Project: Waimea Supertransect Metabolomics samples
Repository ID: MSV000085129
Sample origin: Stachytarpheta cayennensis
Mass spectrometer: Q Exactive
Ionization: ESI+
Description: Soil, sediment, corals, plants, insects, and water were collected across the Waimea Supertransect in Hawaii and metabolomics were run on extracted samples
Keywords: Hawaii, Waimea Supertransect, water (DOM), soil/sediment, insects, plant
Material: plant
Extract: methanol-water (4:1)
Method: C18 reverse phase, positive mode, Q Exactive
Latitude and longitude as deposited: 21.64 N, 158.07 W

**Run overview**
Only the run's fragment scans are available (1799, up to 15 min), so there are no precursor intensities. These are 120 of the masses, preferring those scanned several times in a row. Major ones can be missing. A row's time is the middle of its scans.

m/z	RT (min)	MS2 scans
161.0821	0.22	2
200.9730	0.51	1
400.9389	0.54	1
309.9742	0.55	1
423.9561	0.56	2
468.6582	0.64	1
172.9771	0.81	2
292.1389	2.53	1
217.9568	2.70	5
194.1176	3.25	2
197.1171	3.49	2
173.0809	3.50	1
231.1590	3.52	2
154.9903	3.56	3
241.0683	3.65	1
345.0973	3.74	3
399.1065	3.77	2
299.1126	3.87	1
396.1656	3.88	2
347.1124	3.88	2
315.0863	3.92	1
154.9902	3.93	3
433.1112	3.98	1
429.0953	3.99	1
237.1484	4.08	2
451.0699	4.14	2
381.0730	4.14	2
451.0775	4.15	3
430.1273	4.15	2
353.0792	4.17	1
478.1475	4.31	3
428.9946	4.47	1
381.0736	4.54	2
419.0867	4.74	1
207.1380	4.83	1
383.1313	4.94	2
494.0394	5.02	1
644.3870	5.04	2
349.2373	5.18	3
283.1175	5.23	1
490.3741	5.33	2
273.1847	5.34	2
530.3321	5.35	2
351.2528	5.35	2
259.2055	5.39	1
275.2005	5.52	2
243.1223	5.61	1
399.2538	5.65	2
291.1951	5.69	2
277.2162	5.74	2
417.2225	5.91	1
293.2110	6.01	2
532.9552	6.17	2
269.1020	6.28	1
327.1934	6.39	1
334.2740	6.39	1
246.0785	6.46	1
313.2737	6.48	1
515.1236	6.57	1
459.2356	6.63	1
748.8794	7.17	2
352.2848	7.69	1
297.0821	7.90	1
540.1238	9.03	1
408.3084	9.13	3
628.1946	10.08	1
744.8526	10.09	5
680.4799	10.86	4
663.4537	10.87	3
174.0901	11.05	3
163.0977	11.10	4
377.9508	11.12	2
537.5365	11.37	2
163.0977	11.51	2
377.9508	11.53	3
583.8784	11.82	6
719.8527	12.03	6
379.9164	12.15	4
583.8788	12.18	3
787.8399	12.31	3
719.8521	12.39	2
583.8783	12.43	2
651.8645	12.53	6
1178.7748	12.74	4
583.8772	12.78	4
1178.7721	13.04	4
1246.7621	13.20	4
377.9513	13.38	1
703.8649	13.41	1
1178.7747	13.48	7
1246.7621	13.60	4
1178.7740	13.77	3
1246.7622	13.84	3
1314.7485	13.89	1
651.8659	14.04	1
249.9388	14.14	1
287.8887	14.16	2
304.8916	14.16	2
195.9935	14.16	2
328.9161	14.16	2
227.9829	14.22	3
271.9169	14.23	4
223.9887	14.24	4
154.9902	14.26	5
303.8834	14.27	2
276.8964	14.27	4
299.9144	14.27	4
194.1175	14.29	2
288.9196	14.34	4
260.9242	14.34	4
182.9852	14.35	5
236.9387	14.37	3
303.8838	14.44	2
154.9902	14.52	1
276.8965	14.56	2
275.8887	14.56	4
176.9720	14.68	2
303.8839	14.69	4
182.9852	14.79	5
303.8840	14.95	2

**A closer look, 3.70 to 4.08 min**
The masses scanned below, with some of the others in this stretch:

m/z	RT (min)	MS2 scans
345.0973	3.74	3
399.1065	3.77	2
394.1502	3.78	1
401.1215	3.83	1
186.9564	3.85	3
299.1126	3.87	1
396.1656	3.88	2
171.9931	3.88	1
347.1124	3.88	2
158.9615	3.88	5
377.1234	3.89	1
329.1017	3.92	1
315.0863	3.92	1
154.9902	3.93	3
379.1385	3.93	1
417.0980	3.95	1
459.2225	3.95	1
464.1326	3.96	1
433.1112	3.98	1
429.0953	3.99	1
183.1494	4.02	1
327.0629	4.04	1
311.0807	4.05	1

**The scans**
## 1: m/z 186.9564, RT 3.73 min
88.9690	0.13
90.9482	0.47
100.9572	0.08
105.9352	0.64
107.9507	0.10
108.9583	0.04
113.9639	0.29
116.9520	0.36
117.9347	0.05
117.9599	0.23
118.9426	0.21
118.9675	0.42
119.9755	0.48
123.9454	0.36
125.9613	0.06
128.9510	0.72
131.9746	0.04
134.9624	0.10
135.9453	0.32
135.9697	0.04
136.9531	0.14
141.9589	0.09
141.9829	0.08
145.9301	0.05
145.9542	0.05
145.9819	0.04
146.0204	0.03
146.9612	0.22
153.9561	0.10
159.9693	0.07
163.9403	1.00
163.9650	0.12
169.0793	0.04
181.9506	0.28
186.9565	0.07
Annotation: Reads as inorganic or metal-containing ion. (p = 0.80)

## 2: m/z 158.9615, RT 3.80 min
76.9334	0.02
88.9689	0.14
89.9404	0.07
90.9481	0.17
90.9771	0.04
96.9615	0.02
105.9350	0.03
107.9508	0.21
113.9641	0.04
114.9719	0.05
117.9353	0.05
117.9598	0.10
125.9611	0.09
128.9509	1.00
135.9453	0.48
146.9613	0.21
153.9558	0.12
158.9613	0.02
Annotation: Reads as salt cluster ion. (p = 0.80)

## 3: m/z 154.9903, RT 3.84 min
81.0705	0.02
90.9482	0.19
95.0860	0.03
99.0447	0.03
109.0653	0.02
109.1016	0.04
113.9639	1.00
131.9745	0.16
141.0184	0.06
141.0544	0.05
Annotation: Likely iron adduct ion: FeC4H7N2O+. (p = 0.86)

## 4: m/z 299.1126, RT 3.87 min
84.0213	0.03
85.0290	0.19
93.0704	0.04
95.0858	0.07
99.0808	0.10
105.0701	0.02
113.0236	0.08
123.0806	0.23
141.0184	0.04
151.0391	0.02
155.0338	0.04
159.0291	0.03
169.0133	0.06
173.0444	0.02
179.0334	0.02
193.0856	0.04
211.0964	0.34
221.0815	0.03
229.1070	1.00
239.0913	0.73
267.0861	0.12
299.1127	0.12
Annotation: C14H19O7+; most likely C14H18O7 as [M+H]+. No structure assigned. (p = 0.82).
Assigned peaks:
m/z 299.1127 C14H19O7+ (precursor)
m/z 267.0861 C13H15O6+ (loss of CH4O)
m/z 239.0913 C12H15O5+ (loss of C2H4O2)
m/z 229.1070 C11H17O5+ (loss of C3H2O2)
m/z 211.0964 C11H15O4+ (loss of C3H4O3)
m/z 193.0856 C11H13O3+
m/z 169.0133 C7H5O5+
m/z 155.0338 C7H7O4+
m/z 123.0806 C8H11O+
m/z 113.0236 C5H5O3+
m/z 99.0808 C6H11O+
m/z 95.0858 C7H11+
m/z 85.0290 C4H5O2+

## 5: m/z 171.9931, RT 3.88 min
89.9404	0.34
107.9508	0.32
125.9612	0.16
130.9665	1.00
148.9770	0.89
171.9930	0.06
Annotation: Reads as inorganic or metal-containing ion. (p = 0.80)

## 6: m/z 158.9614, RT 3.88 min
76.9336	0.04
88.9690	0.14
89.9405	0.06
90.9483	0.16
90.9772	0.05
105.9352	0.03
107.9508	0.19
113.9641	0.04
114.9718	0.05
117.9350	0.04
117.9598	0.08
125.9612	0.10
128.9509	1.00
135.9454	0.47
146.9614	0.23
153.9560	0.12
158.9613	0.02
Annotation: Reads as salt cluster ion. (p = 0.80)

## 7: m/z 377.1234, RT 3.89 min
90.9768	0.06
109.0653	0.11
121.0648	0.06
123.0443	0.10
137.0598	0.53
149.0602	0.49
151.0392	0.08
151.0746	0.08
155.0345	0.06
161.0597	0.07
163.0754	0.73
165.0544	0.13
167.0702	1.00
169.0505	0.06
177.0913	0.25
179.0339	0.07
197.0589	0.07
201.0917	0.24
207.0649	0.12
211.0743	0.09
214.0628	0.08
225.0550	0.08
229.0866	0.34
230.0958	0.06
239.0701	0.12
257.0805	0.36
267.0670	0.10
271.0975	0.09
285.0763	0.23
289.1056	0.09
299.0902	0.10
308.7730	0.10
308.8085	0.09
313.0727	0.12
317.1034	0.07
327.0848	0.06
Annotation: Best ion formula, uncertain: C19H21O8+. (p = 0.76).
Assigned peaks:
m/z 317.1034 C17H17O6+ (loss of C2H4O2)
m/z 285.0763 C16H13O5+ (loss of C3H8O3)
m/z 271.0975 C16H15O4+
m/z 257.0805 C15H13O4+
m/z 239.0701 C15H11O3+
m/z 229.0866 C14H13O3+
m/z 225.0550 C14H9O3+
m/z 207.0649 C11H11O4+
m/z 201.0917 C13H13O2+
m/z 179.0339 C9H7O4+
m/z 177.0913 C11H13O2+
m/z 169.0505 C8H9O4+
m/z 167.0702 C9H11O3+
m/z 165.0544 C9H9O3+
m/z 163.0754 C10H11O2+
m/z 161.0597 C10H9O2+
m/z 155.0345 C7H7O4+
m/z 151.0392 C8H7O3+
m/z 149.0602 C9H9O2+
m/z 137.0598 C8H9O2+
m/z 123.0443 C7H7O2+
m/z 121.0648 C8H9O+
m/z 109.0653 C7H9O+

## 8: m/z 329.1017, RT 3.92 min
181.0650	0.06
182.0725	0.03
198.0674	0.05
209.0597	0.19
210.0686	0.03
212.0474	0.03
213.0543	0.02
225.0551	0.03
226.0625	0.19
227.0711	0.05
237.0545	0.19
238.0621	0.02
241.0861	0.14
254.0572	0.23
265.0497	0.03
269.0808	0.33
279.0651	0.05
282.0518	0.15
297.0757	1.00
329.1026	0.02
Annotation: Composition C18H17O6+; not identified further. This ion alone may not settle the call. (p = 0.97).
Assigned peaks:
m/z 329.1026 C18H17O6+ (precursor)
m/z 297.0757 C17H13O5+ (loss of CH4O)
m/z 279.0651 C17H11O4+
m/z 269.0808 C16H13O4+ (loss of C2H4O2)
m/z 254.0572 C15H10O4+•
m/z 241.0861 C15H13O3+ (loss of C3H4O3)
m/z 237.0545 C15H9O3+ (loss of C3H8O3)
m/z 227.0711 C14H11O3+
m/z 226.0625 C14H10O3+•
m/z 209.0597 C14H9O2+
m/z 181.0650 C13H9O+

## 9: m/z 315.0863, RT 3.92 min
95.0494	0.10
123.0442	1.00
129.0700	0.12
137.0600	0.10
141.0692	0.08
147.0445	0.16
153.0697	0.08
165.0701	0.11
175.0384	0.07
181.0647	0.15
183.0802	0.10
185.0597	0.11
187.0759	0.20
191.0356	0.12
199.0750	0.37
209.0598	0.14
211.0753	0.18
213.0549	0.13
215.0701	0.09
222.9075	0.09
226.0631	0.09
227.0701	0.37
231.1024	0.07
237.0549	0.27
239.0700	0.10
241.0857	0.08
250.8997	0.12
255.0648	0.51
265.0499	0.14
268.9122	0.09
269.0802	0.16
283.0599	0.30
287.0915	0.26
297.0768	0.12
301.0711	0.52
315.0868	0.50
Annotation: Composition C17H15O6+; not identified further. (p = 0.99).
Assigned peaks:
m/z 315.0868 C17H15O6+ (precursor)
m/z 301.0711 C16H13O6+ (loss of CH2)
m/z 297.0768 C17H13O5+ (loss of H2O)
m/z 287.0915 C16H15O5+ (loss of CO)
m/z 283.0599 C16H11O5+ (loss of CH4O)
m/z 265.0499 C16H9O4+
m/z 255.0648 C15H11O4+ (loss of C2H4O2)
m/z 241.0857 C15H13O3+ (loss of C2H2O3)
m/z 239.0700 C15H11O3+ (loss of C2H4O3)
m/z 237.0549 C15H9O3+ (loss of C2H6O3)
m/z 231.1024 C14H15O3+ (loss of C3O3)
m/z 227.0701 C14H11O3+ (loss of C3H4O3)
m/z 215.0701 C13H11O3+
m/z 213.0549 C13H9O3+
m/z 211.0753 C14H11O2+
m/z 209.0598 C14H9O2+
m/z 199.0750 C13H11O2+
m/z 187.0759 C12H11O2+
m/z 185.0597 C12H9O2+
m/z 183.0802 C13H11O+
m/z 181.0647 C13H9O+
m/z 175.0384 C10H7O3+
m/z 165.0701 C13H9+
m/z 153.0697 C12H9+
m/z 147.0445 C9H7O2+
m/z 137.0600 C8H9O2+
m/z 129.0700 C10H9+
m/z 123.0442 C7H7O2+
m/z 95.0494 C6H7O+

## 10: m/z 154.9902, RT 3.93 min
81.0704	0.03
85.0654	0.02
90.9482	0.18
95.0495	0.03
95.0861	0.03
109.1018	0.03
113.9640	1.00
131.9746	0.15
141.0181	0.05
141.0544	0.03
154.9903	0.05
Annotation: Likely iron adduct ion: FeC4H7N2O+. (p = 0.86)

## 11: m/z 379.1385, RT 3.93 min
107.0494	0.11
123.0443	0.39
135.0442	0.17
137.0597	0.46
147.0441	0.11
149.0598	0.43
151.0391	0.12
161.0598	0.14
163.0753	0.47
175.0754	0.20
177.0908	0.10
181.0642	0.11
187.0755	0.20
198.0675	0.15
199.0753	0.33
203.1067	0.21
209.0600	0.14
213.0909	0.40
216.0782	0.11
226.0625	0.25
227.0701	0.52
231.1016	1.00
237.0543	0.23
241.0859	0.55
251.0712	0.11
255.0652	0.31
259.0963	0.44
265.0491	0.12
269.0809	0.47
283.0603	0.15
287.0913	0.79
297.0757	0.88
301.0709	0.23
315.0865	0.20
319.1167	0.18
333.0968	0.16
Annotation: C19H23O8+; most likely C19H22O8 as [M+H]+. No structure assigned. (p = 0.92).
Assigned peaks:
m/z 333.0968 C17H17O7+ (loss of C2H6O)
m/z 315.0865 C17H15O6+
m/z 301.0709 C16H13O6+
m/z 297.0757 C17H13O5+
m/z 287.0913 C16H15O5+ (loss of C3H8O3)
m/z 283.0603 C16H11O5+
m/z 269.0809 C16H13O4+
m/z 265.0491 C16H9O4+
m/z 259.0963 C15H15O4+
m/z 251.0712 C16H11O3+
m/z 241.0859 C15H13O3+
m/z 231.1016 C14H15O3+
m/z 227.0701 C14H11O3+
m/z 226.0625 C14H10O3+•
m/z 216.0782 C13H12O3+•
m/z 213.0909 C14H13O2+
m/z 203.1067 C13H15O2+
m/z 199.0753 C13H11O2+
m/z 198.0675 C13H10O2+•
m/z 187.0755 C12H11O2+
m/z 181.0642 C13H9O+
m/z 177.0908 C11H13O2+
m/z 175.0754 C11H11O2+
m/z 163.0753 C10H11O2+
m/z 161.0598 C10H9O2+
m/z 151.0391 C8H7O3+
m/z 149.0598 C9H9O2+
m/z 147.0441 C9H7O2+
m/z 137.0597 C8H9O2+
m/z 135.0442 C8H7O2+
m/z 123.0443 C7H7O2+
m/z 107.0494 C7H7O+

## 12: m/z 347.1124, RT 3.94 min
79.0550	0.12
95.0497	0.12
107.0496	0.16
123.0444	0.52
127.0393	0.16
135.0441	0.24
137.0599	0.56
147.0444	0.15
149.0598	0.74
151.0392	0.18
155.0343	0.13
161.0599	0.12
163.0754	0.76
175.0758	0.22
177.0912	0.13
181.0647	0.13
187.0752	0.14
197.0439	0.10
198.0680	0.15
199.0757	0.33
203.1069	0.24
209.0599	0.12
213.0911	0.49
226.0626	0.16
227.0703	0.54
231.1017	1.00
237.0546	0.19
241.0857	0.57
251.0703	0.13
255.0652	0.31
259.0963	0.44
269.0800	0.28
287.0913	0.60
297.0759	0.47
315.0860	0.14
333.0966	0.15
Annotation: Composition C18H19O7+; not identified further. (p = 0.99).
Assigned peaks:
m/z 333.0966 C17H17O7+ (loss of CH2)
m/z 315.0860 C17H15O6+ (loss of CH4O)
m/z 297.0759 C17H13O5+
m/z 287.0913 C16H15O5+ (loss of C2H4O2)
m/z 259.0963 C15H15O4+ (loss of C3H4O3)
m/z 255.0652 C15H11O4+ (loss of C3H8O3)
m/z 251.0703 C16H11O3+
m/z 241.0857 C15H13O3+
m/z 237.0546 C15H9O3+
m/z 231.1017 C14H15O3+
m/z 227.0703 C14H11O3+
m/z 226.0626 C14H10O3+•
m/z 213.0911 C14H13O2+
m/z 209.0599 C14H9O2+
m/z 203.1069 C13H15O2+
m/z 199.0757 C13H11O2+
m/z 198.0680 C13H10O2+•
m/z 197.0439 C9H9O5+
m/z 187.0752 C12H11O2+
m/z 181.0647 C13H9O+
m/z 177.0912 C11H13O2+
m/z 175.0758 C11H11O2+
m/z 163.0754 C10H11O2+
m/z 161.0599 C10H9O2+
m/z 155.0343 C7H7O4+
m/z 151.0392 C8H7O3+
m/z 149.0598 C9H9O2+
m/z 147.0444 C9H7O2+
m/z 137.0599 C8H9O2+
m/z 135.0441 C8H7O2+
m/z 127.0393 C6H7O3+
m/z 123.0444 C7H7O2+
m/z 107.0496 C7H7O+
m/z 95.0497 C6H7O+
m/z 79.0550 C6H7+

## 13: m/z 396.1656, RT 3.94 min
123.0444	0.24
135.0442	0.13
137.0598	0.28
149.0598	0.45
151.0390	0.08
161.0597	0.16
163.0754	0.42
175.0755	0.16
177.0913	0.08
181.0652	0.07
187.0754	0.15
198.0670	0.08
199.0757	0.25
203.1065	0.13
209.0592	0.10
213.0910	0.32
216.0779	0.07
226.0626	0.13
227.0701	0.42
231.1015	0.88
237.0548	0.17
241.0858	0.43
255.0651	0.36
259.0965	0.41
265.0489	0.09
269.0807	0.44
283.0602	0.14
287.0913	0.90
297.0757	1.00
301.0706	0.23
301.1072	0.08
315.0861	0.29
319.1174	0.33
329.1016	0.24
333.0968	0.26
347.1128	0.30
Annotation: Comes out with scan 11, and the two masses fit one molecule, C19H22O8, as [M+H]+ there and [M+NH4]+ here. So this ion is probably C19H26NO8+.
Assigned peaks:
m/z 347.1128 C18H19O7+
m/z 333.0968 C17H17O7+
m/z 329.1016 C18H17O6+
m/z 319.1174 C17H19O6+ (loss of C2H7NO2)
m/z 315.0861 C17H15O6+
m/z 301.1072 C17H17O5+
m/z 301.0706 C16H13O6+
m/z 297.0757 C17H13O5+
m/z 287.0913 C16H15O5+
m/z 283.0602 C16H11O5+
m/z 269.0807 C16H13O4+
m/z 259.0965 C15H15O4+
m/z 231.1015 C14H15O3+
m/z 213.0910 C14H13O2+
m/z 209.0592 C14H9O2+
m/z 203.1065 C13H15O2+
m/z 199.0757 C13H11O2+
m/z 187.0754 C12H11O2+
m/z 181.0652 C13H9O+
m/z 177.0913 C11H13O2+
m/z 175.0755 C11H11O2+
m/z 163.0754 C10H11O2+
m/z 161.0597 C10H9O2+
m/z 151.0390 C8H7O3+
m/z 149.0598 C9H9O2+
m/z 137.0598 C8H9O2+
m/z 135.0442 C8H7O2+
m/z 123.0444 C7H7O2+

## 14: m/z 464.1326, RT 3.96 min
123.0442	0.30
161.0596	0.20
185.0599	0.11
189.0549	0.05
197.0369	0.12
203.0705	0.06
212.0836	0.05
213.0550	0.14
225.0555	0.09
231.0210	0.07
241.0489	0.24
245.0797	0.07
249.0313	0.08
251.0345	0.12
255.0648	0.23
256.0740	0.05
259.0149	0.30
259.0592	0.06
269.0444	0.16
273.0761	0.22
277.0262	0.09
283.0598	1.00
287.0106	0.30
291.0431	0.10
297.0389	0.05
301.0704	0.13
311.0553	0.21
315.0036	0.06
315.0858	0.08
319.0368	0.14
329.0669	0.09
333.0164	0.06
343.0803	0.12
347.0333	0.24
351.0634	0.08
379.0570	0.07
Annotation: Formula: undetermined. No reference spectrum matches.

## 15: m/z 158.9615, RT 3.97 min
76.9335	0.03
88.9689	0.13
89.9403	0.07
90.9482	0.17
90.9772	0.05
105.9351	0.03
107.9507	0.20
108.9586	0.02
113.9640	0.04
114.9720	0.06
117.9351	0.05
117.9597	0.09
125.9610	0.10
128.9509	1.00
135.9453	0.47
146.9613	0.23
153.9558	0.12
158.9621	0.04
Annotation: Reads as salt cluster ion. (p = 0.80)

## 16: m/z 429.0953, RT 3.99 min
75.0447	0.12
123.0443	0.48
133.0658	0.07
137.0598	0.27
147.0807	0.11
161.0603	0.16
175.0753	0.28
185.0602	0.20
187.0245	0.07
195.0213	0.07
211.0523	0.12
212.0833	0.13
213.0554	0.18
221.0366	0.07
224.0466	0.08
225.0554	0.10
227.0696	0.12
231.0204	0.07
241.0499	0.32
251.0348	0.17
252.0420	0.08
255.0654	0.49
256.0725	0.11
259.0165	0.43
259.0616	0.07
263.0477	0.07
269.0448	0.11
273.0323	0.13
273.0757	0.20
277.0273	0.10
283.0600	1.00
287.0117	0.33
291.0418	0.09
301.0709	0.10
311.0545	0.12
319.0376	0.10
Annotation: Best ion formula, uncertain: C19H22ClO9+. (p = 0.54).
Assigned peaks:
m/z 319.0376 C16H12ClO5+
m/z 301.0709 C16H13O6+
m/z 291.0418 C15H12ClO4+
m/z 283.0600 C16H11O5+
m/z 277.0273 C14H10ClO4+
m/z 273.0757 C15H13O5+
m/z 263.0477 C14H12ClO3+
m/z 259.0616 C14H11O5+
m/z 231.0204 C13H8ClO2+
m/z 225.0554 C14H9O3+
m/z 221.0366 C12H10ClO2+
m/z 213.0554 C13H9O3+
m/z 212.0833 C14H12O2+•
m/z 211.0523 C11H12ClO2+
m/z 195.0213 C10H8ClO2+
m/z 187.0245 C7H7O6+
m/z 185.0602 C12H9O2+
m/z 175.0753 C11H11O2+
m/z 161.0603 C10H9O2+
m/z 147.0807 C10H11O+
m/z 137.0598 C8H9O2+
m/z 133.0658 C9H9O+
m/z 123.0443 C7H7O2+
m/z 75.0447 C3H7O2+

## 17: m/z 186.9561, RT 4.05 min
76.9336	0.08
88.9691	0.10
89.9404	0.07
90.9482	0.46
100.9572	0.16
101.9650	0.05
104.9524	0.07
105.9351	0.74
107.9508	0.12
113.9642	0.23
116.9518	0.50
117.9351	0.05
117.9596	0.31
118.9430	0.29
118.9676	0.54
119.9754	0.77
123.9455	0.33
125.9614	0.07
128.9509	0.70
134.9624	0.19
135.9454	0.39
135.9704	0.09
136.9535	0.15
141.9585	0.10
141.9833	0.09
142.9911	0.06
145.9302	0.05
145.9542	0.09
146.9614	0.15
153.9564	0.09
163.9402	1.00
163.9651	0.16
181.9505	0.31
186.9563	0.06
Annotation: Reads as inorganic or metal-containing ion. (p = 0.80)

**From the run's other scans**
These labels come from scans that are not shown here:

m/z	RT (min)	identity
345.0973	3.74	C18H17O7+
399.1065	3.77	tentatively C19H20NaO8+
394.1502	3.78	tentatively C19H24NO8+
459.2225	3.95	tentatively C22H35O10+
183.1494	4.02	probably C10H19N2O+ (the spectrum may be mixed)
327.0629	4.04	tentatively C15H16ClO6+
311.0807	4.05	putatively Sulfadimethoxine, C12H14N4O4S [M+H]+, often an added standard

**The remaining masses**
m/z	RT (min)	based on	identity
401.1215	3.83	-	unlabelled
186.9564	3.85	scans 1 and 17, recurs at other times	probably an inorganic or metal-containing ion (perhaps background, or a peak's tail)
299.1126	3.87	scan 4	probably C14H18O7 [M+H]+
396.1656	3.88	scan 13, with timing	probably [M+NH4]+ of the molecule that gives 379.1385 (C19H22O8)
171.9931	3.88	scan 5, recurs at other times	probably an inorganic or metal-containing ion (perhaps background, or a peak's tail)
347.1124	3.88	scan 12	C18H19O7+
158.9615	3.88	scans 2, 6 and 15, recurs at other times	probably a salt cluster ion (perhaps background, or a peak's tail)
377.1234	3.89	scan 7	tentatively C19H21O8+
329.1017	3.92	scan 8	probably C18H17O6+
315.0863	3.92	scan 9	C17H15O6+
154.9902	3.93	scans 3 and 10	probably an iron adduct ion
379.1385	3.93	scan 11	probably C19H22O8 [M+H]+
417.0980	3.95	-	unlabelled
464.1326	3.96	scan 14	unlabelled
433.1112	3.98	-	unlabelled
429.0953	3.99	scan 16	tentatively C19H22ClO9+

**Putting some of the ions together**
- At 3.93 min, 2 masses probably come from one molecule, C19H22O8: 379.1385 [M+H]+ and 396.1656 [M+NH4]+.